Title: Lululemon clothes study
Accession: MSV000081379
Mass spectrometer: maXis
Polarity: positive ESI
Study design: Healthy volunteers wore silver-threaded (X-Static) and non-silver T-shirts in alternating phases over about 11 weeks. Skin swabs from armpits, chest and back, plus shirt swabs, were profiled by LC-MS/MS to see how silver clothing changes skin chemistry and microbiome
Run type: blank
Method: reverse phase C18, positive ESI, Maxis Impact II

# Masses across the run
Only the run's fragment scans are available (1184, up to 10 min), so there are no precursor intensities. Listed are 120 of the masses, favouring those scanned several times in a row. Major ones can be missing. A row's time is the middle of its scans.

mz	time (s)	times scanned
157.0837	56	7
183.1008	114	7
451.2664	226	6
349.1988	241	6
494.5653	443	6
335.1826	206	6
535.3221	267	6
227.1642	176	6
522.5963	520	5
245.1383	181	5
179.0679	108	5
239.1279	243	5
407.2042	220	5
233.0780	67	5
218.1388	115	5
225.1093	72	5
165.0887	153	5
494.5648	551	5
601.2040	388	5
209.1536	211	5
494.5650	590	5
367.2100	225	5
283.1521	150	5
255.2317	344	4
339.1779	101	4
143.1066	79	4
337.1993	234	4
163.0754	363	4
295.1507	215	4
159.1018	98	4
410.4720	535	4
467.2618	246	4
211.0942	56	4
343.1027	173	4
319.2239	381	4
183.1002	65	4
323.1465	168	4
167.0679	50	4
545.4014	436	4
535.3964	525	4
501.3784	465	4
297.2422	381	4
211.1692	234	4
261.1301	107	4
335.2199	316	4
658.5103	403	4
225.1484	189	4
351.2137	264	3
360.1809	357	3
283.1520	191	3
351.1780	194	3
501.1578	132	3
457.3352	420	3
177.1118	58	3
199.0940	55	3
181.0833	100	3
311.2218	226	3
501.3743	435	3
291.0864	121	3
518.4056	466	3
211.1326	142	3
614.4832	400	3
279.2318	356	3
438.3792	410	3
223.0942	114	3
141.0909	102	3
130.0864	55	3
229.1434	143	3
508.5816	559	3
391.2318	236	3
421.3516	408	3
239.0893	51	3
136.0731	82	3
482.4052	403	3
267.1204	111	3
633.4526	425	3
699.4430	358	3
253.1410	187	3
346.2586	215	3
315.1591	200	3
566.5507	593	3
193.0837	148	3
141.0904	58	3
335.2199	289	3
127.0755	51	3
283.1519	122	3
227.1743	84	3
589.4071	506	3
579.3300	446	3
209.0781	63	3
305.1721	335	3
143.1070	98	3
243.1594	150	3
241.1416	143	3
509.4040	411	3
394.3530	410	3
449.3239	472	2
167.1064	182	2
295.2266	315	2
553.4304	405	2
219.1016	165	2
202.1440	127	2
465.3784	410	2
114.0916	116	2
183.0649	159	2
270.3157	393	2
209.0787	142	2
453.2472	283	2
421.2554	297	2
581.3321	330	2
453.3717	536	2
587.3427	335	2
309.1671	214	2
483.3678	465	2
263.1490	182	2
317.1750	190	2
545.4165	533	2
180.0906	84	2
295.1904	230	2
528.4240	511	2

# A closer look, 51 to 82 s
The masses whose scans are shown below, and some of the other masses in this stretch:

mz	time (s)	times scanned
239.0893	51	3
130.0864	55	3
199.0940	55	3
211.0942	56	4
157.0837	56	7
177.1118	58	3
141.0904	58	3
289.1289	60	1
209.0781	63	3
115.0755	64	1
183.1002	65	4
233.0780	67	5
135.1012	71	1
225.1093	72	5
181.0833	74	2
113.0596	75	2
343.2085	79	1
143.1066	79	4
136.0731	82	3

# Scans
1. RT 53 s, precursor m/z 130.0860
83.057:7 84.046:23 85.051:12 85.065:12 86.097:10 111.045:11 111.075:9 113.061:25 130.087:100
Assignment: Ion C6H12NO2+, likely [M+H]+ of C6H11NO2; structure open.
Peak assignments:
130.087 = C6H12NO2+ precursor
113.061 = C6H9O2+
86.097 = C5H12N+
85.065 = C5H9O+
84.046 = C4H6NO+
Candidates for C6H11NO2 [M+H]+, with the chance of each:
0.08 3-methyl-4-oxopentanamide, CC(=O)C(C)CC(N)=O
0.04 3,3a,5,6-tetrahydro-2H-furo[3,2-b]furan-6a-amine, NC12CCOC1CCO2
0.03 5-amino-5-methyloxan-2-one, CC1(N)CCC(=O)OC1
0.85 something else

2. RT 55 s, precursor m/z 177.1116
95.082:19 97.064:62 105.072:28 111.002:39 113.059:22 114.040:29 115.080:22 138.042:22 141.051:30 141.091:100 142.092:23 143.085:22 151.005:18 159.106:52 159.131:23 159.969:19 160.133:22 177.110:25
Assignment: Best ion formula, uncertain: C8H17O4+. Some main peaks are unassigned, so the spectrum may be mixed.

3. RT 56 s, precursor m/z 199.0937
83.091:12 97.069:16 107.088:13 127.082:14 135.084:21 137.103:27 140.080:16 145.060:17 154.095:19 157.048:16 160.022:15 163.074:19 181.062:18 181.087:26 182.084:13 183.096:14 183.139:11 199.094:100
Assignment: The ion is C8H16NaO4+. Another ion of the same compound would help confirm this.

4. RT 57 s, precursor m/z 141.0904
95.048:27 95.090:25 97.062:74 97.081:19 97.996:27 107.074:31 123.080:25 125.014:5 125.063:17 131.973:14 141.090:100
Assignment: Best ion formula, uncertain: C8H13O2+. Some main peaks are unassigned, so the spectrum may be mixed.

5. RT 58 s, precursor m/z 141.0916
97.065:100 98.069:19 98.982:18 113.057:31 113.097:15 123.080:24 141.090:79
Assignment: Ion C8H13O2+, likely [M+H]+ of C8H12O2; structure open.
Peak assignments:
141.090 = C8H13O2+ precursor
123.080 = C8H11O+
113.097 = C7H13O+
97.065 = C6H9O+

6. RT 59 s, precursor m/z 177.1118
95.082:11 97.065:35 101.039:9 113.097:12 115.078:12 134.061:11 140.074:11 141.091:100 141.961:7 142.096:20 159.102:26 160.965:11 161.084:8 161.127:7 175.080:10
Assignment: Ion C8H17O4+, likely [M+H]+ of C8H16O4; structure open. This scan alone may not settle the call.
Peak assignments:
159.102 = C8H15O3+
141.091 = C8H13O2+
113.097 = C7H13O+
97.065 = C6H9O+

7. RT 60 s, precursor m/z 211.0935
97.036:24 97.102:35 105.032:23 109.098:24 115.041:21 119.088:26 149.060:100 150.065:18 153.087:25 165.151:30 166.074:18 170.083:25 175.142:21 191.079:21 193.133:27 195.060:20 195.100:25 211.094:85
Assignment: Best ion formula, uncertain: C9H16NaO4+.

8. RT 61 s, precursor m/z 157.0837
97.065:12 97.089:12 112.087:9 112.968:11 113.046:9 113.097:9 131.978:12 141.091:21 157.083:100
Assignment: Best ion formula, uncertain: C6H14NaO3+. This scan alone may not settle the call.

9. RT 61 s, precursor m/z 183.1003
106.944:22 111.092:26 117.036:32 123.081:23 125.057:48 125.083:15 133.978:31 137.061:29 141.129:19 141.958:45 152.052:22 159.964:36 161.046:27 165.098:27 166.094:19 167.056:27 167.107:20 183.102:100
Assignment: Best ion formula, uncertain: C10H15O3+. The call may need more than this one scan. Some main peaks are unassigned, so the spectrum may be mixed.

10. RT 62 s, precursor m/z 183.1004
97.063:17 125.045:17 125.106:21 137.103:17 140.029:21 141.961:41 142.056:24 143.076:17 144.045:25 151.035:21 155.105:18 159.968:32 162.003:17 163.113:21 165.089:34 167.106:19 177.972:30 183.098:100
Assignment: Neutral losses: H2O to 165.089, CO to 155.105.

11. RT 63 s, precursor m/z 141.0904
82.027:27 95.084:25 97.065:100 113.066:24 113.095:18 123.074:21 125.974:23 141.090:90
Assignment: Comes out with scan 6, and the two masses fit one molecule, C8H16O4, as [M+H]+ there and [M+H-2H2O]+ here. The ion is then C8H13O2+.
Peak assignments:
141.090 = C8H13O2+ precursor
113.095 = C7H13O+
97.065 = C6H9O+
95.084 = C7H11+

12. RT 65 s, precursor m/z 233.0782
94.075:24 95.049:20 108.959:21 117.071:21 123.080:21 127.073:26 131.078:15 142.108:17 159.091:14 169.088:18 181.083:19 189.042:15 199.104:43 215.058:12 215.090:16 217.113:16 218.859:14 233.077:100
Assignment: Best ion formula, uncertain: C11H14NaO4+. Another ion of the same compound would help confirm this.

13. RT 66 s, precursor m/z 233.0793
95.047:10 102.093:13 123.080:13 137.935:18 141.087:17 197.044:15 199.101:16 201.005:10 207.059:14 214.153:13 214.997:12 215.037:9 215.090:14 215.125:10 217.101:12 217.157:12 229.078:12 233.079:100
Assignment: Best ion formula, uncertain: C11H14NaO4+. Another ion of the same compound would help confirm this. Some main peaks are unassigned, so the spectrum may be mixed.

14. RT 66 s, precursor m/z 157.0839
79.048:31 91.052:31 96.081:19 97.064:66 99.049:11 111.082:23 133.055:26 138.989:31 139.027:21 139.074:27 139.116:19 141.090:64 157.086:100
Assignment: Neutral losses: H2O to 139.074, C2H4O2 to 97.064.

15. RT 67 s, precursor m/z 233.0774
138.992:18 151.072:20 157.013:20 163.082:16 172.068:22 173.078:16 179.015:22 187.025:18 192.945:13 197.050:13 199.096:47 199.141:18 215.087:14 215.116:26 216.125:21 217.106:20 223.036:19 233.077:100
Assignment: Best ion formula, uncertain: C11H14NaO4+. Another ion of the same compound would help confirm this. Some main peaks are unassigned, so the spectrum may be mixed.

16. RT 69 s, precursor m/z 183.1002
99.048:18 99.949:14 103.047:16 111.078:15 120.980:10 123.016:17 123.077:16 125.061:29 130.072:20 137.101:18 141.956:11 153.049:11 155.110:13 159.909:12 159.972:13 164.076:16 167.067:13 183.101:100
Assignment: Best ion formula, uncertain: C10H15O3+. This scan alone may not settle the call. Some main peaks are unassigned, so the spectrum may be mixed.

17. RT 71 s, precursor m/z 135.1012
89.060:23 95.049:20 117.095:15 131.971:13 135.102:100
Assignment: Ion C6H15O3+, likely [M+H]+ of C6H14O3; structure open.

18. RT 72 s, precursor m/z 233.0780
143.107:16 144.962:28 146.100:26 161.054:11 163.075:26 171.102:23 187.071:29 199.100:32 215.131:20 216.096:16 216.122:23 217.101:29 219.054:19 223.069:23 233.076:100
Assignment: Best ion formula, uncertain: C11H14NaO4+. This scan alone may not settle the call. Some main peaks are unassigned, so the spectrum may be mixed.

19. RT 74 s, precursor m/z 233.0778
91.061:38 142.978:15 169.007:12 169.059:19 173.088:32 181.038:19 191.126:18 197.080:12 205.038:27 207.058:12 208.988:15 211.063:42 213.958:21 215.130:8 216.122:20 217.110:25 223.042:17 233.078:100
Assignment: Best ion formula, uncertain: C11H14NaO4+. This scan alone may not settle the call. Some main peaks are unassigned, so the spectrum may be mixed.

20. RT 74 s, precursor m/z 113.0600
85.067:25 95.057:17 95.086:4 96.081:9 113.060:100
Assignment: The ion is C6H9O2+. This scan alone may not settle the call.

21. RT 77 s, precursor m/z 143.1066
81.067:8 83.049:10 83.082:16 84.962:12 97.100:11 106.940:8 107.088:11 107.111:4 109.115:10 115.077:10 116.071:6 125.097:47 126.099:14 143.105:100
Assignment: Tentatively gamma-Octanolactone, CCCCC1CCC(=O)O1 or a related isomer (C8H14O2, [M+H]+).

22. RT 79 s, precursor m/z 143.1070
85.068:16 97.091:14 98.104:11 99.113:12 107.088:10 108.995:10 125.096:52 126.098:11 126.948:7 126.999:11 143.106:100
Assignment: The ion is C8H15O2+. This scan alone may not settle the call.

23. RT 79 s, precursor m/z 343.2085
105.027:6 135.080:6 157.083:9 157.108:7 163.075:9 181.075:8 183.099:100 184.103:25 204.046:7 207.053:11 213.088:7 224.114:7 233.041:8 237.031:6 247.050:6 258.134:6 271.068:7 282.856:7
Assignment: The ion is C16H32NaO6+. This scan alone may not settle the call.
Peak assignments:
183.099 = C8H16NaO3+
157.083 = C6H14NaO3+

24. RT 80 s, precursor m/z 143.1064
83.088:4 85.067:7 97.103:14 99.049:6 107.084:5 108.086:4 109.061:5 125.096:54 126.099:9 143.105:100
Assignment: Ion C8H15O2+, likely [M+H]+ of C8H14O2; structure open. This scan alone may not settle the call.
Peak assignments:
143.105 = C8H15O2+ precursor
125.096 = C8H13O+
107.084 = C8H11+
Candidates for C8H14O2 [M+H]+, with the chance of each:
0.09 gamma-Octanolactone, CCCCC1CCC(=O)O1
0.04 3,6-Octanedione, CCC(=O)CCC(=O)CC
0.03 6-methylheptane-2,5-dione, CC(=O)CCC(=O)C(C)C
0.03 3-methylheptane-2,6-dione, CC(=O)CCC(C)C(C)=O
0.03 2,5-Octanedione, CCCC(=O)CCC(C)=O
0.78 something else

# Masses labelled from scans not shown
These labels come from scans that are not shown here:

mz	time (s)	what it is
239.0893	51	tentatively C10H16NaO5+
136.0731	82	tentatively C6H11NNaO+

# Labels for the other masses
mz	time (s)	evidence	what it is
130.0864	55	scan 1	probably C6H11NO2 [M+H]+
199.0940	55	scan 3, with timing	probably [M+Na]+ of the molecule that gives 177.1118 (C8H16O4)
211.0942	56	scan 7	tentatively C9H16NaO4+
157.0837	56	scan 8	tentatively C6H14NaO3+
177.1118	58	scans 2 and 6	probably C8H16O4 [M+H]+
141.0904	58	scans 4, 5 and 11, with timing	probably [M+H-2H2O]+ of the molecule that gives 177.1118 (C8H16O4)
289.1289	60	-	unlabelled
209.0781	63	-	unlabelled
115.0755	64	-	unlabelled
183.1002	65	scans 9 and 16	tentatively C10H15O3+ (the spectrum may be mixed)
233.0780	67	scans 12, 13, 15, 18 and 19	tentatively C11H14NaO4+
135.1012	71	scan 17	probably C6H14O3 [M+H]+
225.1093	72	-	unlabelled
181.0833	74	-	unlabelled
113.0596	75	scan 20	probably C6H9O2+
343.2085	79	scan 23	probably C16H32NaO6+
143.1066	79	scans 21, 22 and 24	tentatively gamma-Octanolactone or an isomer, C8H14O2 [M+H]+

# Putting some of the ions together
- At 58 s, 3 masses probably come from one molecule, C8H16O4: 177.1118 [M+H]+, 199.0940 [M+Na]+ and 141.0904 [M+H-2H2O]+.